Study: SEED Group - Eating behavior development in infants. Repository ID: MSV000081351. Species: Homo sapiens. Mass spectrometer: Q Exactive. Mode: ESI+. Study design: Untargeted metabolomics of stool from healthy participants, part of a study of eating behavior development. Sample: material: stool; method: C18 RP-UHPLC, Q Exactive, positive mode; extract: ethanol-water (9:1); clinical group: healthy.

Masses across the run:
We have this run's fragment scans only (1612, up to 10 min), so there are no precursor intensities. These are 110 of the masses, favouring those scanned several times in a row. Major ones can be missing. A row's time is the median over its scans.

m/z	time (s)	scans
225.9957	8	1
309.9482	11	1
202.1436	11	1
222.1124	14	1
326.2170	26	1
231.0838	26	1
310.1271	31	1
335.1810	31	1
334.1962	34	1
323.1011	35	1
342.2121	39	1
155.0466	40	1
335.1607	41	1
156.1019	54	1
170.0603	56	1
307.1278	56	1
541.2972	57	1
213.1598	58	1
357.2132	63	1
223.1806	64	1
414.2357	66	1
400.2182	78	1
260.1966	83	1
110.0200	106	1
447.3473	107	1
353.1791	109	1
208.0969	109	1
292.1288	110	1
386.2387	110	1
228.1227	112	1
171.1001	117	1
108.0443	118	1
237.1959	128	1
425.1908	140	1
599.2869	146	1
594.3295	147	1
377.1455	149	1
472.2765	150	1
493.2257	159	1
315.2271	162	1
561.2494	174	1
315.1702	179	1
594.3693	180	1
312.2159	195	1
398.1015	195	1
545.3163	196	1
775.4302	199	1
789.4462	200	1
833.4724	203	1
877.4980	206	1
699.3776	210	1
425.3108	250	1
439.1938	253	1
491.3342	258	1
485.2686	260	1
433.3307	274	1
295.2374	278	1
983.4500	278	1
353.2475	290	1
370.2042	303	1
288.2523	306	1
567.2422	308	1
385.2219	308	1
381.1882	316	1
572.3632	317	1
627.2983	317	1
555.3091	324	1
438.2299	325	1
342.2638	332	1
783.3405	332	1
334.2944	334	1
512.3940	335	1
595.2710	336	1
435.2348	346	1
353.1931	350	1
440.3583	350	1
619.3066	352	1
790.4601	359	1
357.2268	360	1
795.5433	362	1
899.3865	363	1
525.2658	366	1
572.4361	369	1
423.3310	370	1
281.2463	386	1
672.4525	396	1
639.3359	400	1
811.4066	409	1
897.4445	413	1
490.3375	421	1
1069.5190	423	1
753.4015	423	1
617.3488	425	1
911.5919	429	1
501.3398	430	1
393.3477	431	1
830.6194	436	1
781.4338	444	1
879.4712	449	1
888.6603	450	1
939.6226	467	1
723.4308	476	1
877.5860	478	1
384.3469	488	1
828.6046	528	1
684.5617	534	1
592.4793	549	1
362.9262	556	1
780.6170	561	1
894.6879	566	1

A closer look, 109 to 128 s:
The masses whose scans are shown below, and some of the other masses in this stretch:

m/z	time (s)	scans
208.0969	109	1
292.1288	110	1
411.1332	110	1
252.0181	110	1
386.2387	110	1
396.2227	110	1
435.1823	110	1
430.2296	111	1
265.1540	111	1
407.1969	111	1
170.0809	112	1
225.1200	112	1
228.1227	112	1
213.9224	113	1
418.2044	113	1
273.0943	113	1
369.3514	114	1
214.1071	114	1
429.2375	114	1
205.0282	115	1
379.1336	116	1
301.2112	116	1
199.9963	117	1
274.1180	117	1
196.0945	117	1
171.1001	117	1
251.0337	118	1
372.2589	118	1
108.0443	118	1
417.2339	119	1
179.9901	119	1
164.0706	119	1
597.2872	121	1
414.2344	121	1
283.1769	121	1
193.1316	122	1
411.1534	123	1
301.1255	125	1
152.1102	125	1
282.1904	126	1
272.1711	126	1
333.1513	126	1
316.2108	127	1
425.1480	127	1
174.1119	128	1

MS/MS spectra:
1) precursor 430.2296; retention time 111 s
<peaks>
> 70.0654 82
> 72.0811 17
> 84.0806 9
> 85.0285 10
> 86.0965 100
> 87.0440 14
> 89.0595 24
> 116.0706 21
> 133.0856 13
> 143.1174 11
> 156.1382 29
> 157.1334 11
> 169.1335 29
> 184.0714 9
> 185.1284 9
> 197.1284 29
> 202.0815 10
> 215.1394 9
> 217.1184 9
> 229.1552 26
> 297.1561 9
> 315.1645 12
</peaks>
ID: Ion formula probably C18H32N5O7+. This scan alone may not settle the call. Confidence 0.81.
Annotated peaks: 70.0654: C4H8N+; 72.0811: C4H10N+; 84.0806: C5H10N+; 85.0285: C4H5O2+; 86.0965: C5H12N+; 87.0440: C4H7O2+; 89.0595: C4H9O2+; 116.0706: C5H10NO2+; 143.1174: C7H15N2O+; 156.1382: C9H18NO+; 157.1334: C8H17N2O+; 169.1335: C9H17N2O+; 184.0714: C7H10N3O3+; 185.1284: C9H17N2O2+; 197.1284: C10H17N2O2+; 202.0815: C7H12N3O4+; 215.1394: C10H19N2O3+; 217.1184: C9H17N2O4+; 229.1552: C11H21N2O3+; 297.1561: C13H21N4O4+

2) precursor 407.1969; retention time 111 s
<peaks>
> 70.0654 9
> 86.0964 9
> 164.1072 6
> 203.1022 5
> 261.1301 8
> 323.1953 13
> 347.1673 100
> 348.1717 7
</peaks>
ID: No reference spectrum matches. No confident formula. Fragments with one fitting formula: 164.1072 C10H14NO+, 86.0964 C5H12N+, 70.0654 C4H8N+.

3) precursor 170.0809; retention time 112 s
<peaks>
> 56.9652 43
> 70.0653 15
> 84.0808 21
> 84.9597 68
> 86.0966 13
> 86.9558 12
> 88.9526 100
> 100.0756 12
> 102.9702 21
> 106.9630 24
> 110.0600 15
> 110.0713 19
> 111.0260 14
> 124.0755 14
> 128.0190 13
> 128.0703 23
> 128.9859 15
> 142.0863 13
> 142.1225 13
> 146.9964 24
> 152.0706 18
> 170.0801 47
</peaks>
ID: Ion formula probably C8H12NO3+.

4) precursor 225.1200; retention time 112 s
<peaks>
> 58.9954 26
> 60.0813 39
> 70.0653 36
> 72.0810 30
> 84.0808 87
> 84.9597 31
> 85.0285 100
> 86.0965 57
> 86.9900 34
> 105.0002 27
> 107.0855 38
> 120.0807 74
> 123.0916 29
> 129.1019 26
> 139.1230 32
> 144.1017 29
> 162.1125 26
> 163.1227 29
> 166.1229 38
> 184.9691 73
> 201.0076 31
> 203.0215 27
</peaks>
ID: Ion formula probably C9H18N2NaO3+. This ion alone may not settle the call. Confidence 0.72.
Annotated peaks: 60.0813: C3H10N+; 70.0653: C4H8N+; 72.0810: C4H10N+; 84.0808: C5H10N+; 85.0285: C4H5O2+; 86.0965: C5H12N+; 107.0855: C8H11+; 120.0807: C8H10N+; 123.0916: C7H11N2+; 129.1019: C6H13N2O+ loss of C3H5NaO2; 139.1230: C8H15N2+ loss of CH3NaO3; 144.1017: C7H14NO2+ loss of C2H4NNaO; 162.1125: C7H16NO3+ loss of C2H2NNa

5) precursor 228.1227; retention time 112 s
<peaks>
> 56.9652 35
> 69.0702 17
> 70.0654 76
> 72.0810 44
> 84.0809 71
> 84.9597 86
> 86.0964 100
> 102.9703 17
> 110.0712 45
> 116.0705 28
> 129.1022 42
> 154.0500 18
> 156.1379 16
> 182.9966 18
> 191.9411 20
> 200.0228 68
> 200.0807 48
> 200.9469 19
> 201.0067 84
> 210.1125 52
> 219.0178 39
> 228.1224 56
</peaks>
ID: Likely formula C11H17NO4 ([M+H]+, ion C11H18NO4+).

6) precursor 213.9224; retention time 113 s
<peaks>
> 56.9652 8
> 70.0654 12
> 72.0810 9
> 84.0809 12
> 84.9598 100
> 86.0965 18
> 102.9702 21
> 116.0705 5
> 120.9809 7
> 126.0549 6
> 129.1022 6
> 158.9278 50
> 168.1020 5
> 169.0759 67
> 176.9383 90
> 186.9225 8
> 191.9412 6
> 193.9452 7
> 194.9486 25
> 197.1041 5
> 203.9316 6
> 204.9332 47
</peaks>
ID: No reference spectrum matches. No confident formula.

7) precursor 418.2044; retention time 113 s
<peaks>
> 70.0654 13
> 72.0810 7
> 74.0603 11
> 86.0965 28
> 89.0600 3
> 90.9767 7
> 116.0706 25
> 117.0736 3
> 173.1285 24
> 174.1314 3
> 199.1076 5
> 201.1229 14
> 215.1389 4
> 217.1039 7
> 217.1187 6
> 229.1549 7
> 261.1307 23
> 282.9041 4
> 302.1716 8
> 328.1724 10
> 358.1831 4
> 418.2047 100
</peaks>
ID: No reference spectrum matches. No confident formula. Mass differences fit C2H4O2 to 358.1831. Fragments with one fitting formula: 173.1285 C8H17N2O2+, 116.0706 C5H10NO2+, 89.0600 C4H9O2+, 86.0965 C5H12N+, 74.0603 C3H8NO+, 72.0810 C4H10N+, 70.0654 C4H8N+. Possible markers: 86.0965 (leucine or isoleucine immonium), 70.0654 (proline immonium).

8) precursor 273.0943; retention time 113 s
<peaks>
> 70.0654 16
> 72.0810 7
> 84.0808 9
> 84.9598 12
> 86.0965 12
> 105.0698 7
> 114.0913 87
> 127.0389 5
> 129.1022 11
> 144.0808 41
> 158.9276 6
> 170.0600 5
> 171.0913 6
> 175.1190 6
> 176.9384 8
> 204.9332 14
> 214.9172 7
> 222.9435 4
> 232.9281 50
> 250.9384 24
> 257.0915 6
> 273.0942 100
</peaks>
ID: Reads as inorganic or metal-containing ion. This scan alone may not settle the call. Confidence 0.78.

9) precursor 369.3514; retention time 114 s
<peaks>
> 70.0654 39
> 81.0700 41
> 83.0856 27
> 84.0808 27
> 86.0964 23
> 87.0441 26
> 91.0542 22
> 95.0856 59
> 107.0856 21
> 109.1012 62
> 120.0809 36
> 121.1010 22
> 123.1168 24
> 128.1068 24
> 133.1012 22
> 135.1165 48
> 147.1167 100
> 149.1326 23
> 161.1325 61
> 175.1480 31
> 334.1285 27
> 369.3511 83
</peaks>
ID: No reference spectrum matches. No confident formula. Fragments with one fitting formula: 161.1325 C12H17+, 149.1326 C11H17+, 147.1167 C11H15+, 135.1165 C10H15+, 128.1068 C7H14NO+, 123.1168 C9H15+, 121.1010 C9H13+, 120.0809 C8H10N+, 109.1012 C8H13+, 107.0856 C8H11+, 95.0856 C7H11+, 91.0542 C7H7+, 87.0441 C4H7O2+, 86.0964 C5H12N+, 84.0808 C5H10N+, 83.0856 C6H11+, 81.0700 C6H9+, 70.0654 C4H8N+. Possible markers: 120.0809 (phenylalanine immonium), 91.0542 (benzyl or tropylium), 86.0964 (leucine or isoleucine immonium).

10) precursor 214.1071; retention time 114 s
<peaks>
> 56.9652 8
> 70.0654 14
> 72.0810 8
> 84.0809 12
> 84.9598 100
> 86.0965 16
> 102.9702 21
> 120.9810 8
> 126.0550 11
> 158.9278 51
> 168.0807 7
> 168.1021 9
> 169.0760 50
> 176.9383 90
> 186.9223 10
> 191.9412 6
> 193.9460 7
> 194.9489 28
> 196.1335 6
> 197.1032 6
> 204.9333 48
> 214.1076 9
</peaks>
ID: Ion formula C10H16NO4+; adduct and structure open. This scan alone may not settle the call. Some main peaks are unassigned, so the spectrum may be mixed.

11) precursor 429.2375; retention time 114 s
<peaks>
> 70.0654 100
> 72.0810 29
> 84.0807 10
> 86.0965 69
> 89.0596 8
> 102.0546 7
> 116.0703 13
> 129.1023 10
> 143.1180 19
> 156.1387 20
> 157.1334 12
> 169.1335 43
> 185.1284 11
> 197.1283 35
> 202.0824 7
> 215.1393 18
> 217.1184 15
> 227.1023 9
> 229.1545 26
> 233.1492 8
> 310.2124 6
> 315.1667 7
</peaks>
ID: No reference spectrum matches. Tentative formulas, best first: C24H33N2O5+, score 0.74. Assuming C24H33N2O5+: fragments: 233.1492 C10H21N2O4+, 229.1545 C11H21N2O3+, 227.1023 C10H15N2O4+, 217.1184 C9H17N2O4+, 215.1393 C10H19N2O3+, 197.1283 C10H17N2O2+, 185.1284 C9H17N2O2+, 169.1335 C9H17N2O+, 157.1334 C8H17N2O+, 156.1387 C9H18NO+, 143.1180 C7H15N2O+, 129.1023 C6H13N2O+, 116.0703 C5H10NO2+, 102.0546 C4H8NO2+, 86.0965 C5H12N+, 84.0807 C5H10N+, 72.0810 C4H10N+, 70.0654 C4H8N+.

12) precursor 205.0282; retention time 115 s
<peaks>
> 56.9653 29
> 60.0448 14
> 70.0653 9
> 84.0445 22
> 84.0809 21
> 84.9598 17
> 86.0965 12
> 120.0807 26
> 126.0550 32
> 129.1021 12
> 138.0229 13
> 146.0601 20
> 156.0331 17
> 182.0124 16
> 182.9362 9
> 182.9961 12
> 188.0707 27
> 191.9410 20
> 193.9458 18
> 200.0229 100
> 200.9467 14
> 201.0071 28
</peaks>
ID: Likely calcium adduct ion: CaC5H12N3OCl+. Confidence 0.50.

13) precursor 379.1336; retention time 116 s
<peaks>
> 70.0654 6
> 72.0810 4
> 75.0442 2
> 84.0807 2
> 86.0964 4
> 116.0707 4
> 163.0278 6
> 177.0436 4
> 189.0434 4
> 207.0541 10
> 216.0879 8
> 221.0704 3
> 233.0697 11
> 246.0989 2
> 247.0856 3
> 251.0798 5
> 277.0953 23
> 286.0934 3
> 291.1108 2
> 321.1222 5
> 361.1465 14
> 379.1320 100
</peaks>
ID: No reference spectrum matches. No confident formula. Fragments with one fitting formula: 116.0707 C5H10NO2+, 86.0964 C5H12N+, 84.0807 C5H10N+, 75.0442 C3H7O2+, 72.0810 C4H10N+, 70.0654 C4H8N+. Possible markers: 86.0964 (leucine or isoleucine immonium), 70.0654 (proline immonium).

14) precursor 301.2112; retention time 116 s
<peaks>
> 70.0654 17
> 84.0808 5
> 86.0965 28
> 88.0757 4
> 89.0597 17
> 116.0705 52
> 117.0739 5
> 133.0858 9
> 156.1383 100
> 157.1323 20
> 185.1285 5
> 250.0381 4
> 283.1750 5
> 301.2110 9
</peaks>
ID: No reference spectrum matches. Tentative formulas, best first: C15H29N2O4+, score 0.27. Fragments with one fitting formula: 156.1383 C9H18NO+, 116.0705 C5H10NO2+, 89.0597 C4H9O2+, 86.0965 C5H12N+, 84.0808 C5H10N+, 70.0654 C4H8N+. Possible markers: 89.0597 (polyethylene glycol unit), 86.0965 (leucine or isoleucine immonium), 70.0654 (proline immonium).

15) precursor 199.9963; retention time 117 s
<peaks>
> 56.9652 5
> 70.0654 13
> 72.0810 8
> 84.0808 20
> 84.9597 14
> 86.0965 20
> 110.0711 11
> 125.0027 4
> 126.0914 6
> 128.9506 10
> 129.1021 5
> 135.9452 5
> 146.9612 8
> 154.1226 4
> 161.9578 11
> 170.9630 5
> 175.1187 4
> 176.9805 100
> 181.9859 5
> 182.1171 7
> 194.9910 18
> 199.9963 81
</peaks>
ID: Reads as inorganic or metal-containing ion. Confidence 0.80.

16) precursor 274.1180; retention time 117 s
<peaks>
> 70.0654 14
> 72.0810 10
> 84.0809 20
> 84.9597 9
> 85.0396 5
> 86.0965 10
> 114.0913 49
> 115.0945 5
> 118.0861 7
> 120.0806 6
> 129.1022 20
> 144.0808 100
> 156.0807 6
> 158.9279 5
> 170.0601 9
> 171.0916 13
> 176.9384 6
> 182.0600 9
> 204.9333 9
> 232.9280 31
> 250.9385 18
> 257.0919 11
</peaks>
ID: Ion formula probably C14H16N3O3+. Confidence 0.83.
Annotated peaks: 70.0654: C4H8N+; 72.0810: C4H10N+; 84.0809: C5H10N+; 85.0396: C3H5N2O+; 114.0913: C6H12NO+; 120.0806: C8H10N+; 144.0808: C10H10N+; 156.0807: C11H10N+; 170.0601: C11H8NO+; 171.0916: C11H11N2+; 182.0600: C12H8NO+ loss of C2H8N2O2; 257.0919: C14H13N2O3+ loss of NH3

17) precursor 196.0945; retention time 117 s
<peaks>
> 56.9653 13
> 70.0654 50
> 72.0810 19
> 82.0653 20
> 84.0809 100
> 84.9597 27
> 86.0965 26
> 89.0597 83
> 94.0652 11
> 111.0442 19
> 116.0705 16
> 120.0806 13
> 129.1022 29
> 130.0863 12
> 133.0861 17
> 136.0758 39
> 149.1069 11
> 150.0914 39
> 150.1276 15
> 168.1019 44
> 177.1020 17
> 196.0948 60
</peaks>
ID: Likely formula C8H15NO3 ([M+Na]+, ion C8H15NNaO3+). This ion alone may not settle the call. Confidence 0.89.
Annotated peaks: 70.0654: C4H8N+; 72.0810: C4H10N+; 82.0653: C5H8N+; 84.0809: C5H10N+; 86.0965: C5H12N+; 89.0597: C4H9O2+; 94.0652: C6H8N+; 111.0442: C6H7O2+; 116.0705: C5H10NO2+ loss of C3H5NaO; 120.0806: C8H10N+; 130.0863: C6H12NO2+ loss of C2H3NaO; 136.0758: C8H10NO+; 196.0948: precursor

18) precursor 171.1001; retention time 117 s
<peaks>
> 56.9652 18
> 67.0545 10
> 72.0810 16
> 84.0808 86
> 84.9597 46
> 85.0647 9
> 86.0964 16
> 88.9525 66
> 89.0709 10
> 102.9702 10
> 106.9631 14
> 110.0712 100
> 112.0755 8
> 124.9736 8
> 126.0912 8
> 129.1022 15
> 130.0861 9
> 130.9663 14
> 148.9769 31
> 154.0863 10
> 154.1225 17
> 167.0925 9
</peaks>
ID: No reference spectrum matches. No confident formula. Fragments with one fitting formula: 130.0861 C6H12NO2+, 129.1022 C6H13N2O+, 126.0912 C7H12NO+, 110.0712 C5H8N3+, 85.0647 C5H9O+, 67.0545 C5H7+. Possible markers: 110.0712 (histidine immonium).

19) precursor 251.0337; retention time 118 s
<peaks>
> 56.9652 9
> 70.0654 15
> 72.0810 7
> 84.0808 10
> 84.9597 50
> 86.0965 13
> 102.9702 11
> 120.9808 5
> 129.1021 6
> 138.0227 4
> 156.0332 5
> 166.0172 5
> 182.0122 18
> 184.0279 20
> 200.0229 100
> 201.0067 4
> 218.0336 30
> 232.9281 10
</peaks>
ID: Likely calcium adduct ion: CaC9H11N2O4+. Confidence 0.64.

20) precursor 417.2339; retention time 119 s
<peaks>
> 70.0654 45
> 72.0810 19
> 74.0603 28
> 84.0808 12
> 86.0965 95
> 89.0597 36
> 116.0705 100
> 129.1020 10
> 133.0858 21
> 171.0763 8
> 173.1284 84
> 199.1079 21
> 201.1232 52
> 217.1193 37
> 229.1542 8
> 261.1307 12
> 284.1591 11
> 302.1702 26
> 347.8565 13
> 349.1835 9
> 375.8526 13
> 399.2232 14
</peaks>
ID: Likely formula C18H32N4O7 ([M+H]+, ion C18H33N4O7+). Confidence 1.00.
Annotated peaks: 70.0654: C4H8N+; 72.0810: C4H10N+; 74.0603: C3H8NO+; 84.0808: C5H10N+; 86.0965: C5H12N+; 89.0597: C4H9O2+; 116.0705: C5H10NO2+; 129.1020: C6H13N2O+; 171.0763: C7H11N2O3+; 173.1284: C8H17N2O2+; 199.1079: C9H15N2O3+; 201.1232: C9H17N2O3+; 229.1542: C11H21N2O3+; 284.1591: C13H22N3O4+; 302.1702: C13H24N3O5+; 399.2232: C18H31N4O6+ loss of H2O

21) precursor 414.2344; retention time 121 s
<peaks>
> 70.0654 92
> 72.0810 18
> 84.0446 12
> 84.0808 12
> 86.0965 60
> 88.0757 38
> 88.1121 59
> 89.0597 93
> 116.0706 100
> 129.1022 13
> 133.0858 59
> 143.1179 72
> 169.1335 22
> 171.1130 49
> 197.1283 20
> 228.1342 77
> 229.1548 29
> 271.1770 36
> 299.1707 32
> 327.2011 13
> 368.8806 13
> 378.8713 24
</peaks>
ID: Likely formula C18H31N5O6 ([M+H]+, ion C18H32N5O6+). Confidence 0.98.
Annotated peaks: 70.0654: C4H8N+; 72.0810: C4H10N+; 84.0446: C4H6NO+; 84.0808: C5H10N+; 86.0965: C5H12N+; 88.0757: C4H10NO+; 88.1121: C5H14N+; 89.0597: C4H9O2+; 116.0706: C5H10NO2+; 129.1022: C6H13N2O+; 143.1179: C7H15N2O+; 169.1335: C9H17N2O+; 171.1130: C8H15N2O2+; 197.1283: C10H17N2O2+; 228.1342: C10H18N3O3+; 229.1548: C11H21N2O3+; 271.1770: C12H23N4O3+; 299.1707: C13H23N4O4+; 327.2011: C15H27N4O4+ loss of C3H5NO2

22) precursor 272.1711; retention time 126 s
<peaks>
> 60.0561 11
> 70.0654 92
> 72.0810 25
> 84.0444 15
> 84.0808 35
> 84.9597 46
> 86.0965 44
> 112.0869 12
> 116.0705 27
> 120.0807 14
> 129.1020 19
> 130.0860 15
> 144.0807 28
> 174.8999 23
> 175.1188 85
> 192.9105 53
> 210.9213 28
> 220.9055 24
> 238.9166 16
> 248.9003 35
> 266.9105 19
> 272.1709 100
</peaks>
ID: Likely formula C11H21N5O3 ([M+H]+, ion C11H22N5O3+). Confidence 0.96.
Annotated peaks: 70.0654: C4H8N+; 72.0810: C4H10N+; 84.0444: C4H6NO+; 84.0808: C5H10N+; 86.0965: C5H12N+; 112.0869: C5H10N3+; 116.0705: C5H10NO2+; 120.0807: C8H10N+; 129.1020: C6H13N2O+; 130.0860: C6H12NO2+; 175.1188: C6H15N4O2+ loss of C5H7NO; 272.1709: precursor

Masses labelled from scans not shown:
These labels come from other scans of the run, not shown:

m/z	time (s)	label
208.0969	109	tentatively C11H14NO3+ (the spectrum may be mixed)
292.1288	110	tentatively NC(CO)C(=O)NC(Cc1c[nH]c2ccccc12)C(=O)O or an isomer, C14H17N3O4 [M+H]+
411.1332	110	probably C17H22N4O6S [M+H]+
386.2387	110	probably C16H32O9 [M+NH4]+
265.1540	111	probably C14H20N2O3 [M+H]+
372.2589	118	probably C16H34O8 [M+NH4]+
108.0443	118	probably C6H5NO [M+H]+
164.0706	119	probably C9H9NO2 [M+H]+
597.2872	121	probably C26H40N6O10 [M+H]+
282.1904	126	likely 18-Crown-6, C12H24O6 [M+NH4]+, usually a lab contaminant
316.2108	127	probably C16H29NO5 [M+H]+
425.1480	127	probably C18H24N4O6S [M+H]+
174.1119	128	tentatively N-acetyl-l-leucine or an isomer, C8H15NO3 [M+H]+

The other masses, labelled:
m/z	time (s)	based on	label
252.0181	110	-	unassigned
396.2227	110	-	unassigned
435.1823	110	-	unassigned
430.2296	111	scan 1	tentatively C18H32N5O7+
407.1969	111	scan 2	unassigned
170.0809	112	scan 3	tentatively C8H12NO3+
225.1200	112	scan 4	tentatively C9H18N2NaO3+
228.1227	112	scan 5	probably C11H17NO4 [M+H]+
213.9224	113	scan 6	unassigned
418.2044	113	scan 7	unassigned
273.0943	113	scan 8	probably an inorganic or metal-containing ion
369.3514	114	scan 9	unassigned
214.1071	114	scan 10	probably C10H16NO4+ (the spectrum may be mixed)
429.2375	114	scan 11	unassigned
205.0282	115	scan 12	probably a calcium adduct ion
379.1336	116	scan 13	unassigned
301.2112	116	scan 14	unassigned
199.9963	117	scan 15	probably an inorganic or metal-containing ion
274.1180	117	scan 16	tentatively C14H16N3O3+
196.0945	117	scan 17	probably C8H15NO3 [M+Na]+
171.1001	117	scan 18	unassigned
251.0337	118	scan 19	probably a calcium adduct ion
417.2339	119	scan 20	probably C18H32N4O7 [M+H]+
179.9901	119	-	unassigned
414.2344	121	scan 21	probably C18H31N5O6 [M+H]+
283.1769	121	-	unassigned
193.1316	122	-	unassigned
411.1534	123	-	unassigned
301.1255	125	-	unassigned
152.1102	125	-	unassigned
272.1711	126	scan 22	probably C11H21N5O3 [M+H]+
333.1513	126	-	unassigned